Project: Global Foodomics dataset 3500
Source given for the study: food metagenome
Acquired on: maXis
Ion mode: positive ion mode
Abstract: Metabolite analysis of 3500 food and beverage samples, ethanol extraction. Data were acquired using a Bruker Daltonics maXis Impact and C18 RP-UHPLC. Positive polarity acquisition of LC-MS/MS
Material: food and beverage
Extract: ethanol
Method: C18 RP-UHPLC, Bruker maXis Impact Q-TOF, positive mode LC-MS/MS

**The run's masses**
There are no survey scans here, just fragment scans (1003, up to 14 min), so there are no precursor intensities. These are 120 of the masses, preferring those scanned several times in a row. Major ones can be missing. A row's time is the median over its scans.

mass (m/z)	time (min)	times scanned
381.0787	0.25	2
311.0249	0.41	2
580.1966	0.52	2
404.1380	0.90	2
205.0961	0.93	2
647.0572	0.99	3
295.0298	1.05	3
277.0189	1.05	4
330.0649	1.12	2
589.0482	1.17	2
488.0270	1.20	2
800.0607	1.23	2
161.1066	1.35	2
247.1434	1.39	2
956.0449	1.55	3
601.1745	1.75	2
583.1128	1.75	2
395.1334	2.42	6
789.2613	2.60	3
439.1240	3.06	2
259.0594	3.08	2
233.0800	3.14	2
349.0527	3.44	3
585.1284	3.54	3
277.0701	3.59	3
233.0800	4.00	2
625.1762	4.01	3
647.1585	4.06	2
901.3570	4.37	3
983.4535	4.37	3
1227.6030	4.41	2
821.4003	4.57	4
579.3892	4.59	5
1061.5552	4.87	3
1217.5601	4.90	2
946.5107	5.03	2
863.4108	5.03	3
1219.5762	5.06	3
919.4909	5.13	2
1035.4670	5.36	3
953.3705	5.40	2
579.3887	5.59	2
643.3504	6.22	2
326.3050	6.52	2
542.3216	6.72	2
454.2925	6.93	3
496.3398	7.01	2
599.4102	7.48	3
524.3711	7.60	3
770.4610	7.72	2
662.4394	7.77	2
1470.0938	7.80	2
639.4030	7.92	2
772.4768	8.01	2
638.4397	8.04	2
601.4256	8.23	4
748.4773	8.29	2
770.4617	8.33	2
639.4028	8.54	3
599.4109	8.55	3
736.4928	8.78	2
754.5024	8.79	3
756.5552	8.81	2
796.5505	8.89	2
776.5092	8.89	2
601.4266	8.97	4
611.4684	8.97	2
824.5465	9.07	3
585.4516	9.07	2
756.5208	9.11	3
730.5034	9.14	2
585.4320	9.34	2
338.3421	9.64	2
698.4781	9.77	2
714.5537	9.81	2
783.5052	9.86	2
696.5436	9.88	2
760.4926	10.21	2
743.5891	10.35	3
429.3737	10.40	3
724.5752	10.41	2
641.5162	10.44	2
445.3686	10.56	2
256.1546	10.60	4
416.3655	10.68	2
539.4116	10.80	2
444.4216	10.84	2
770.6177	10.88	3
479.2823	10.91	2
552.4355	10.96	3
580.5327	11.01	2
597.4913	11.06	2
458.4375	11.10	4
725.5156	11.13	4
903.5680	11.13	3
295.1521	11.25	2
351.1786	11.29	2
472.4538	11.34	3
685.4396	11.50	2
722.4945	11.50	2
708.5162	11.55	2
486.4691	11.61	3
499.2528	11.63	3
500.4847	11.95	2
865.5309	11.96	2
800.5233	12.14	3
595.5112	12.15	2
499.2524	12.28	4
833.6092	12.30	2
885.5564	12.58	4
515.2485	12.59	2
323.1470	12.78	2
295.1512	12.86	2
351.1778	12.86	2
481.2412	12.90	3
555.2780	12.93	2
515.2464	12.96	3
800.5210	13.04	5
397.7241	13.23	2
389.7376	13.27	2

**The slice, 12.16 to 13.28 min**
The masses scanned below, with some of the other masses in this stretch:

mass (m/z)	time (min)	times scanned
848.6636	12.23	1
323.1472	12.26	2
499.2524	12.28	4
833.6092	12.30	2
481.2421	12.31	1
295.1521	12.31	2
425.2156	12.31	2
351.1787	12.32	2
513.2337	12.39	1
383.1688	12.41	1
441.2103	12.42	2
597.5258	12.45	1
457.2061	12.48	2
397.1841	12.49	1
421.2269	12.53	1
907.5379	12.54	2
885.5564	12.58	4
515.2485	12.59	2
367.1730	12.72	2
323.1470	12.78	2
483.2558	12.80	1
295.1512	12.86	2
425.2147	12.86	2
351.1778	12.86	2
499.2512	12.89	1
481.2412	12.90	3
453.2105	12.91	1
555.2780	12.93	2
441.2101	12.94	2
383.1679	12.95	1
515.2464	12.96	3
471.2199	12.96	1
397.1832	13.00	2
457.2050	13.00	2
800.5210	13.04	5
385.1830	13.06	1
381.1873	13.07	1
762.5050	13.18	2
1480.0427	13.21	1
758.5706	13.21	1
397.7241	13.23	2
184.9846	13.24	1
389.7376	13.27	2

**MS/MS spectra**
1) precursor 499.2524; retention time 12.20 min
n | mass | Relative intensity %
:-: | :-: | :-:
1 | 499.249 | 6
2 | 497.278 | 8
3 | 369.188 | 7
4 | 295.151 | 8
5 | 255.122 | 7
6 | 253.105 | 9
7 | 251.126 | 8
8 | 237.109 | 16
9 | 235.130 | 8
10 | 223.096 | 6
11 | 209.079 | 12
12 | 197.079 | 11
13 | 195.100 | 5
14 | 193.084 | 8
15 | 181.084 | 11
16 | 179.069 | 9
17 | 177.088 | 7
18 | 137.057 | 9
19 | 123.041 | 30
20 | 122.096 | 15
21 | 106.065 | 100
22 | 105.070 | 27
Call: Best ion formula, uncertain: C23H40NaO10+. Another ion of the same compound would help confirm this. Much of the strong signal is not assigned to this ion.

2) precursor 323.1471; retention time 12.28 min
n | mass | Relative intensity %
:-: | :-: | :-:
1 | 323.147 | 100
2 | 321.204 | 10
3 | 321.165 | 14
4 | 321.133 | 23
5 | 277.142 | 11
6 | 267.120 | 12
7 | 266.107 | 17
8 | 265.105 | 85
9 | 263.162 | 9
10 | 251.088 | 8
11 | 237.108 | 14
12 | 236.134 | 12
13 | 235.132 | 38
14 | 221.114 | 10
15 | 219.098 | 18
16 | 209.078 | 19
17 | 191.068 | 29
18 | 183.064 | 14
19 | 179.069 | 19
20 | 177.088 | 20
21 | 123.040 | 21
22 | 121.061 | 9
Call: Ion C15H24NaO6+, likely [M+Na]+ of C15H24O6; structure open. This scan alone may not settle the call. (p = 0.80).
Peak formulas, by exact mass:
- 323.147 C15H24NaO6+ (precursor)
- 277.142 C14H22NaO4+ (loss of CH2O2)
- 237.108 C11H18NaO4+ (loss of C4H6O2)
- 219.098 C11H16NaO3+
- 191.068 C9H12NaO3+
- 179.069 C10H11O3+
- 177.088 C9H14NaO2+
- 123.040 C5H8NaO2+
- 121.061 C6H10NaO+

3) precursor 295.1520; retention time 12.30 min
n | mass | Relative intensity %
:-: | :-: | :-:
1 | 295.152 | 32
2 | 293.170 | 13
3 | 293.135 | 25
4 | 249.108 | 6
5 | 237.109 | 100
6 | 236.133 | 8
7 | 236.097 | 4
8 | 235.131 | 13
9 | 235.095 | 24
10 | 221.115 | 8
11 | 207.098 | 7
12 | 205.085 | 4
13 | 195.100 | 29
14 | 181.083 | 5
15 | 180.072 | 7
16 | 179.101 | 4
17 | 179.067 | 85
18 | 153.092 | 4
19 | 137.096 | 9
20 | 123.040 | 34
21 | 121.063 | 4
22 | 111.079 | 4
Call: Best ion formula, uncertain: C14H24NaO5+. (p = 0.80).
Peak formulas, by exact mass:
- 295.152 C14H24NaO5+ (precursor)
- 249.108 C12H18NaO4+ (loss of C2H6O)
- 235.131 C12H20NaO3+ (loss of C2H4O2)
- 235.095 C11H16NaO4+ (loss of C3H8O)
- 207.098 C10H16NaO3+ (loss of C4H8O2)
- 181.083 C8H14NaO3+
- 179.067 C8H12NaO3+
- 153.092 C9H13O2+
- 137.096 C9H13O+
- 123.040 C5H8NaO2+
Candidates for C14H24O5 [M+Na]+, with the chance of each:
- 1,2-bis[(4S)-2,2-dimethyl-1,3-dioxolan-4-yl]but-3-en-2-ol, C=CC(O)(CC1COC(C)(C)O1)C1COC(C)(C)O1 (16%)
- something else (84%)

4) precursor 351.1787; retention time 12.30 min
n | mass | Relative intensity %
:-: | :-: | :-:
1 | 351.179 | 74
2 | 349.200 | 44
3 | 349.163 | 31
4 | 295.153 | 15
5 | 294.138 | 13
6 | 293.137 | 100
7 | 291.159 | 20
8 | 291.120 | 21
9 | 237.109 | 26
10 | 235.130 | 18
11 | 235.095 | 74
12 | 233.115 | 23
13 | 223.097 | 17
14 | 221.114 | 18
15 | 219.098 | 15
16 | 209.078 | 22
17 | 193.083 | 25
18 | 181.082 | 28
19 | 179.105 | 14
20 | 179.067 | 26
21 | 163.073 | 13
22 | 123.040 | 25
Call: Ion C17H28NaO6+, likely [M+Na]+ of C17H28O6; structure open. (p = 0.83).
Peak formulas, by exact mass:
- 351.179 C17H28NaO6+ (precursor)
- 291.159 C17H23O4+
- 291.120 C14H20NaO5+ (loss of C3H8O)
- 235.095 C11H16NaO4+
- 223.097 C12H15O4+
- 221.114 C11H18NaO3+
- 219.098 C11H16NaO3+
- 209.078 C9H14NaO4+
- 181.082 C8H14NaO3+
- 179.067 C8H12NaO3+
- 123.040 C5H8NaO2+

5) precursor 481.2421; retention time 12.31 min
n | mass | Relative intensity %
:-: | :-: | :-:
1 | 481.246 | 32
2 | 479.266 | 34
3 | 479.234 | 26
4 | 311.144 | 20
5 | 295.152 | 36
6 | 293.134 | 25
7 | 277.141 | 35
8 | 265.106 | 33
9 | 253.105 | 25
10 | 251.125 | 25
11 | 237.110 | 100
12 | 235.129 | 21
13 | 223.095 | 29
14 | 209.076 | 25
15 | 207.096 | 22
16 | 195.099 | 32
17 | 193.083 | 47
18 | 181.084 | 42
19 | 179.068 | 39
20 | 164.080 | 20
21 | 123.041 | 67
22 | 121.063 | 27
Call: Best ion formula, uncertain: C23H38NaO9+. This scan alone may not settle the call. (p = 0.74).
Peak formulas, by exact mass:
- 311.144 C14H24NaO6+
- 293.134 C14H22NaO5+
- 235.129 C12H20NaO3+
- 209.076 C9H14NaO4+
- 195.099 C9H16NaO3+
- 193.083 C9H14NaO3+
- 179.068 C8H12NaO3+
- 123.041 C5H8NaO2+

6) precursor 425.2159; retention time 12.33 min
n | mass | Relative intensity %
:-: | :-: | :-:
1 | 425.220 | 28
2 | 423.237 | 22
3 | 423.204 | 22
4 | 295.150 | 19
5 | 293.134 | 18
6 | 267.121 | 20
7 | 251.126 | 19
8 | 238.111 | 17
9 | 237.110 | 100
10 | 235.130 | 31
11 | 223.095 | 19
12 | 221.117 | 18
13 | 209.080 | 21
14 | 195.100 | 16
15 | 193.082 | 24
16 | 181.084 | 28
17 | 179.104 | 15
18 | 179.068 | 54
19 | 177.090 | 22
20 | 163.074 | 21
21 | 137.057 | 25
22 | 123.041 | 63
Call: Ion C20H34NaO8+, likely [M+Na]+ of C20H34O8; structure open. (p = 0.89).
Peak formulas, by exact mass:
- 295.150 C14H24NaO5+
- 293.134 C14H22NaO5+
- 221.117 C13H17O3+
- 193.082 C9H14NaO3+
- 179.104 C9H16NaO2+
- 179.068 C8H12NaO3+
- 177.090 C11H13O2+
- 163.074 C10H11O2+
- 137.057 C6H10NaO2+
- 123.041 C5H8NaO2+

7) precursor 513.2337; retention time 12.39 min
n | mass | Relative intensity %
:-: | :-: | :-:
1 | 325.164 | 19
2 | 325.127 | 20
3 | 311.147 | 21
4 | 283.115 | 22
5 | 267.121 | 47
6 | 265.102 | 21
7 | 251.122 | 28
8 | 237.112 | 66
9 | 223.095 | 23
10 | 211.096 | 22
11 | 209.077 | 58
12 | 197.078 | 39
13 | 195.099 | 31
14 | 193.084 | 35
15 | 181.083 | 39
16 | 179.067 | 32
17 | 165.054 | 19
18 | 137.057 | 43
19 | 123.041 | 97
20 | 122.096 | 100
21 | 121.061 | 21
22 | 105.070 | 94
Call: Low-mass fragments fit 122.096 C8H12N+, 105.070 C8H9+. No formula scored well. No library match.

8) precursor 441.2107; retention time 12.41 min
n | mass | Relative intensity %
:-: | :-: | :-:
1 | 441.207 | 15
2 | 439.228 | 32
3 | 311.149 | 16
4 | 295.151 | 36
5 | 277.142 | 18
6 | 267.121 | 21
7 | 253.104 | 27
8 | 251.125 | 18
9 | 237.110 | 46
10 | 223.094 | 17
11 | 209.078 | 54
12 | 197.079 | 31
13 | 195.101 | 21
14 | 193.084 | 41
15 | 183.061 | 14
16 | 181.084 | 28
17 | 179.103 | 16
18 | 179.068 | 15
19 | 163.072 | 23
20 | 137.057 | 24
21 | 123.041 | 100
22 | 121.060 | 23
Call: Ion C20H34NaO9+, likely [M+Na]+ of C20H34O9; structure open. This scan alone may not settle the call. (p = 0.79).
Peak formulas, by exact mass:
- 441.207 C20H34NaO9+ (precursor)
- 311.149 C16H23O6+
- 295.151 C14H24NaO5+
- 277.142 C14H22NaO4+
- 195.101 C11H15O3+
- 183.061 C7H12NaO4+
- 179.103 C9H16NaO2+
- 179.068 C8H12NaO3+
- 163.072 C8H12NaO2+
- 137.057 C6H10NaO2+
- 123.041 C5H8NaO2+

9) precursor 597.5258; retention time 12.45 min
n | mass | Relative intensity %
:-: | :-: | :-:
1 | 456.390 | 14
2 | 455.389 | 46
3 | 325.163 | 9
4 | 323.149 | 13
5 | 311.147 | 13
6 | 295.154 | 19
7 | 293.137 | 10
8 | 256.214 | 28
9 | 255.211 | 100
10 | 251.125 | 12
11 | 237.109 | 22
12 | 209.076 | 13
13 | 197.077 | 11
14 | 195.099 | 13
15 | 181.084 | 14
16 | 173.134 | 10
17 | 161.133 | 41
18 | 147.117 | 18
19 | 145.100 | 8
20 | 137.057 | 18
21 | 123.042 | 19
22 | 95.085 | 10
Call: Low-mass fragments fit 161.133 C12H17+, 147.117 C11H15+, 95.085 C7H11+. No formula scored well. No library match.

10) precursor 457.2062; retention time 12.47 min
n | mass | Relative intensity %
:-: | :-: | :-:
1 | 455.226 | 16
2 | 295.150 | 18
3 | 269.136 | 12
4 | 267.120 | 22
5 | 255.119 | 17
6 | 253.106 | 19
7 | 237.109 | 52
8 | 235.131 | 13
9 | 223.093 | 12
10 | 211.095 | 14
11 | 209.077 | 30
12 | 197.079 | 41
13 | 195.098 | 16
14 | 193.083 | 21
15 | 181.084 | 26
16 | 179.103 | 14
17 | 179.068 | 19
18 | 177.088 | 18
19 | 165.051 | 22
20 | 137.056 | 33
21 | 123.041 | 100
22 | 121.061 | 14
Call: Ion C20H34NaO10+, likely [M+Na]+ of C20H34O10; structure open. This scan alone may not settle the call. (p = 0.79).
Peak formulas, by exact mass:
- 295.150 C14H24NaO5+
- 255.119 C11H20NaO5+
- 223.093 C10H16NaO4+
- 209.077 C9H14NaO4+
- 195.098 C9H16NaO3+
- 179.103 C9H16NaO2+
- 179.068 C8H12NaO3+
- 177.088 C9H14NaO2+
- 165.051 C7H10NaO3+
- 137.056 C6H10NaO2+
- 123.041 C5H8NaO2+
- 121.061 C6H10NaO+

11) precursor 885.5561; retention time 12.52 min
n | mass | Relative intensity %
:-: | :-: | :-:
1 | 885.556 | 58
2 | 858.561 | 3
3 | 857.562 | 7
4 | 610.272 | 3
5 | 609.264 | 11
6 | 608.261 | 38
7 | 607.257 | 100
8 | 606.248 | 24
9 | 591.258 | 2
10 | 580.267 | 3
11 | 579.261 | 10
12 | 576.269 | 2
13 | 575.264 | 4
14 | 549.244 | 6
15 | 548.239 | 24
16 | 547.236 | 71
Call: Ion C55H73N4O6+, likely [M+H]+ of C55H72N4O6; structure open. (p = 0.90).
Peak formulas, by exact mass:
- 885.556 C55H73N4O6+ (precursor)
- 857.562 C54H73N4O5+ (loss of CO)
- 607.257 C35H35N4O6+
- 579.261 C34H35N4O5+
- 575.264 C35H35N4O4+
- 547.236 C33H31N4O4+

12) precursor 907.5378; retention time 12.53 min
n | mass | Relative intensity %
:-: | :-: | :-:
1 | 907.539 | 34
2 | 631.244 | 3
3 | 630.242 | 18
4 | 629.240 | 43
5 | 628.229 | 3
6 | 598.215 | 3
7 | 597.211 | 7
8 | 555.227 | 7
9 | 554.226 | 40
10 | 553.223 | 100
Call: Appears at about the same time as scan 11, and the two masses fit one molecule, C55H72N4O6, as [M+H]+ there and [M+Na]+ here. That would make the ion C55H72N4NaO6+.
Peak formulas, by exact mass:
- 907.539 C55H72N4NaO6+ (precursor)
- 597.211 C34H30N4NaO5+
Candidates for C55H72N4O6 [M+Na]+, with the chance of each:
- Pheophytin-b, C=Cc1c(C)c2cc3nc(c4c5[nH]c(cc6nc(cc1[nH]2)C(C=O)=C6CC)c(C)c5C(=O)C4C(=O)OC)C(CCC(=O)OCC=C(C)CCCC(C)CCCC(C)CCCC(C)C)C3C (13%)
- something else (87%)

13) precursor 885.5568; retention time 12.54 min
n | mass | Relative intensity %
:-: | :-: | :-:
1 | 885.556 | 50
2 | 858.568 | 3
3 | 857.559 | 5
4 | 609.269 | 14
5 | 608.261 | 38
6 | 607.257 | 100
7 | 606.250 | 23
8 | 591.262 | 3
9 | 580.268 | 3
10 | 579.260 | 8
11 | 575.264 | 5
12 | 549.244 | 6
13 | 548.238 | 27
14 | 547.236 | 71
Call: Ion C55H73N4O6+, likely [M+H]+ of C55H72N4O6; structure open. (p = 0.90). Class: Tetrapyrroles and derivatives.
Peak formulas, by exact mass:
- 885.556 C55H73N4O6+ (precursor)
- 857.559 C54H73N4O5+ (loss of CO)
- 609.269 C35H37N4O6+
- 607.257 C35H35N4O6+
- 579.260 C34H35N4O5+
- 575.264 C35H35N4O4+
- 547.236 C33H31N4O4+

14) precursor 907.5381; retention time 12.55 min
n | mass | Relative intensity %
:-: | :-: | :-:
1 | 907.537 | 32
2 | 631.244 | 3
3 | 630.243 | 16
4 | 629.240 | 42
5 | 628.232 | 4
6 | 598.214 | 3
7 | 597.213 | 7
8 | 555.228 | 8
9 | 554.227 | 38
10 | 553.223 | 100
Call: Appears at about the same time as scan 11, and the two masses fit one molecule, C55H72N4O6, as [M+H]+ there and [M+Na]+ here. That would make the ion C55H72N4NaO6+.
Peak formulas, by exact mass:
- 907.537 C55H72N4NaO6+ (precursor)
- 597.213 C34H30N4NaO5+
Candidates for C55H72N4O6 [M+Na]+, with the chance of each:
- Pheophytin-b, C=Cc1c(C)c2cc3nc(c4c5[nH]c(cc6nc(cc1[nH]2)C(C=O)=C6CC)c(C)c5C(=O)C4C(=O)OC)C(CCC(=O)OCC=C(C)CCCC(C)CCCC(C)CCCC(C)C)C3C (13%)
- something else (87%)

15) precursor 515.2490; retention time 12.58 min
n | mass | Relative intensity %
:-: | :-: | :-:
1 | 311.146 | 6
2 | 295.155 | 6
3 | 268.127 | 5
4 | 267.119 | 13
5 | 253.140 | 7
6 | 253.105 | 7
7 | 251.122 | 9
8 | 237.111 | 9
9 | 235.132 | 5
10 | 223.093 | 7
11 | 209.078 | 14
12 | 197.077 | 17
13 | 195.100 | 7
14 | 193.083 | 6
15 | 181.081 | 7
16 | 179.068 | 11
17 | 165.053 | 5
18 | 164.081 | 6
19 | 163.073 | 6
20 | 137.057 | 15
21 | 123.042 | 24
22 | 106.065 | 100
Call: Best ion formula, uncertain: C21H35N6O9+. The call may need more than this one scan. (p = 0.65).
Peak formulas, by exact mass:
- 235.132 C14H19O3+
- 165.053 C9H9O3+
- 164.081 C8H10N3O+
- 106.065 C7H8N+

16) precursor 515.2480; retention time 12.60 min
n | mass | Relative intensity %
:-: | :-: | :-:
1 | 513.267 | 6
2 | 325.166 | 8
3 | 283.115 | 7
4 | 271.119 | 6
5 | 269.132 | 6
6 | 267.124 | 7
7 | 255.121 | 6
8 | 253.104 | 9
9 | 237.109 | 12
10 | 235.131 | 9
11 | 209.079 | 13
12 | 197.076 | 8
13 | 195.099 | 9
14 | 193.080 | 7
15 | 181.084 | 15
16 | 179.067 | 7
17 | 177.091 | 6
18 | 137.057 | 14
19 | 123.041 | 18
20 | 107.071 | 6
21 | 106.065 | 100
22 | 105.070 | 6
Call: Best ion formula, uncertain: C21H35N6O9+. The call may need more than this one scan. (p = 0.53).
Peak formulas, by exact mass:
- 177.091 C11H13O2+
- 106.065 C7H8N+
- 105.070 C8H9+

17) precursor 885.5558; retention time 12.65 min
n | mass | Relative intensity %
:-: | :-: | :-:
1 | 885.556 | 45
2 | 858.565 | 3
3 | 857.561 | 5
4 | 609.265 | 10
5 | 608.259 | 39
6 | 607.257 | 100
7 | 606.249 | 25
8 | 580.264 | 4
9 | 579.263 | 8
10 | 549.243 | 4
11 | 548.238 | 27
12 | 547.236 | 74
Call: Ion C55H73N4O6+, likely [M+H]+ of C55H72N4O6; structure open. (p = 0.90).
Peak formulas, by exact mass:
- 885.556 C55H73N4O6+ (precursor)
- 857.561 C54H73N4O5+ (loss of CO)
- 607.257 C35H35N4O6+
- 579.263 C34H35N4O5+
- 547.236 C33H31N4O4+

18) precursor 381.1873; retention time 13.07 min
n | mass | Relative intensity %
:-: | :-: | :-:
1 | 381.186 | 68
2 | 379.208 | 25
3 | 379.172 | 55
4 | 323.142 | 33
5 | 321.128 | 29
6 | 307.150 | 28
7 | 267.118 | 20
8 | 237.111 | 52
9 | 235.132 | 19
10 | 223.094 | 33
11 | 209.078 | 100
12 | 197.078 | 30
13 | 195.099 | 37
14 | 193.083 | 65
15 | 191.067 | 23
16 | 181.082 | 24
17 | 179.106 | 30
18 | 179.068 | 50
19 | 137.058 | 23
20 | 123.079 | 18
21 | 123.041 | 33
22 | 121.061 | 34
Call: Ion C18H30NaO7+, likely [M+Na]+ of C18H30O7; structure open. (p = 0.91).
Peak formulas, by exact mass:
- 381.186 C18H30NaO7+ (precursor)
- 321.128 C15H22NaO6+ (loss of C3H8O)
- 267.118 C12H20NaO5+
- 235.132 C14H19O3+
- 209.078 C9H14NaO4+
- 193.083 C9H14NaO3+
- 191.067 C9H12NaO3+
- 181.082 C8H14NaO3+
- 179.106 C11H15O2+
- 123.041 C5H8NaO2+
- 121.061 C6H10NaO+

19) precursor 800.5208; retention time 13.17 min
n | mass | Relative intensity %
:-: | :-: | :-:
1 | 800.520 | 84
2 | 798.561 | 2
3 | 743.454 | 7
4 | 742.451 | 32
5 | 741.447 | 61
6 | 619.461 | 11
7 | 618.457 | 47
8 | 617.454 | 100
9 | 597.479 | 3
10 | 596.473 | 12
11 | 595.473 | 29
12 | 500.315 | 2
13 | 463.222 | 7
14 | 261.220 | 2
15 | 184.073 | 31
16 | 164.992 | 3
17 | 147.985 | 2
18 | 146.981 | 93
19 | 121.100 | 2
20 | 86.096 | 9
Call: Ion C44H76NNaO8P+, likely [M+Na]+ of C44H76NO8P; structure open. (p = 0.97). Class: Glycerophospholipids.
Peak formulas, by exact mass:
- 800.520 C44H76NNaO8P+ (precursor)
- 741.447 C41H67NaO8P+ (loss of C3H9N)
- 146.981 C2H5NaO4P+
- 86.096 C5H12N+

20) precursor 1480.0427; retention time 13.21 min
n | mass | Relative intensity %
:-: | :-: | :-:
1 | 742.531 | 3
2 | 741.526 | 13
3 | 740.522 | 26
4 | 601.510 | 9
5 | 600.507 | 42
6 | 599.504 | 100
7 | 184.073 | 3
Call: Ion formula C82H149N2O16P2+; adduct and structure open. Another ion of the same compound would help confirm this. Much of the strong signal is not assigned to this ion.

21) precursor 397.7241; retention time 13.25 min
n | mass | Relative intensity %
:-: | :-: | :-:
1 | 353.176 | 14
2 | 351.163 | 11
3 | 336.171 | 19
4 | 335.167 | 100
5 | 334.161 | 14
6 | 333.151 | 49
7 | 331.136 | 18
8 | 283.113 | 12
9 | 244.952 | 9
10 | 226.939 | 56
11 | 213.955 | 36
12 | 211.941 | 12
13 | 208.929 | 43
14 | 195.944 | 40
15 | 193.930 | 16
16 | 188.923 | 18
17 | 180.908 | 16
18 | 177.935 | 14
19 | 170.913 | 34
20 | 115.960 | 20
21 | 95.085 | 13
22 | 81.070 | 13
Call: Low-mass fragments fit 95.085 C7H11+, 81.070 C6H9+. No formula scored well. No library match.

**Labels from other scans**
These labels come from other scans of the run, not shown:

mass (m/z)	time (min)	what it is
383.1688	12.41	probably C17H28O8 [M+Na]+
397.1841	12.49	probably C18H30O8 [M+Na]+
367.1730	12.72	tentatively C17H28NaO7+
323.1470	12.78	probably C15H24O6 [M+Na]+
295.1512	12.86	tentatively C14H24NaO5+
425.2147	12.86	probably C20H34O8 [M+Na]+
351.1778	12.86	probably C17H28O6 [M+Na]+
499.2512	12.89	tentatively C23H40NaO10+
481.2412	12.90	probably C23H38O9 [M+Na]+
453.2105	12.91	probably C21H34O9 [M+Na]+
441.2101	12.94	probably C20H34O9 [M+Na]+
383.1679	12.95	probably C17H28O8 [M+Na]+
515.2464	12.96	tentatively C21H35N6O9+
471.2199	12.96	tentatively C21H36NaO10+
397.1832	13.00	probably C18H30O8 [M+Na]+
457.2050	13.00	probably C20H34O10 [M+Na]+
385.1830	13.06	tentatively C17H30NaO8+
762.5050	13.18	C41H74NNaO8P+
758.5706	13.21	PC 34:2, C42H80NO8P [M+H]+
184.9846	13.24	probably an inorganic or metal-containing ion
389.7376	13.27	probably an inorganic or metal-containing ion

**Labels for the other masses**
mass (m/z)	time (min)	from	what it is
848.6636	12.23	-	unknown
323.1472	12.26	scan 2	probably C15H24O6 [M+Na]+
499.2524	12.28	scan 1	tentatively C23H40NaO10+ (the spectrum may be mixed)
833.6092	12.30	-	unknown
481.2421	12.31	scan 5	tentatively C23H38NaO9+
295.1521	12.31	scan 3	tentatively C14H24NaO5+
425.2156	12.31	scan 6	probably C20H34O8 [M+Na]+
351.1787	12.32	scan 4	probably C17H28O6 [M+Na]+
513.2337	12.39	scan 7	unknown
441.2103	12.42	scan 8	probably C20H34O9 [M+Na]+
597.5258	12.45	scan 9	unknown
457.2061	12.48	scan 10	probably C20H34O10 [M+Na]+
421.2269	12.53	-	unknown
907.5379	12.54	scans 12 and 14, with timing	probably [M+Na]+ of the molecule that gives 885.5564 (C55H72N4O6)
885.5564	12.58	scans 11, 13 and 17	probably C55H72N4O6 [M+H]+
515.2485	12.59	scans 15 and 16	tentatively C21H35N6O9+
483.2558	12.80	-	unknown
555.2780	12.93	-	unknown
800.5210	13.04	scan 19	probably C44H76NO8P [M+Na]+
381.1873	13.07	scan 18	probably C18H30O7 [M+Na]+
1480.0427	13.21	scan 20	probably C82H149N2O16P2+ (the spectrum may be mixed)
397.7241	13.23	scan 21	unknown

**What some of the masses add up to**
- At 12.58 min, 2 masses probably come from one molecule, C55H72N4O6: 885.5564 [M+H]+ and 907.5379 [M+Na]+.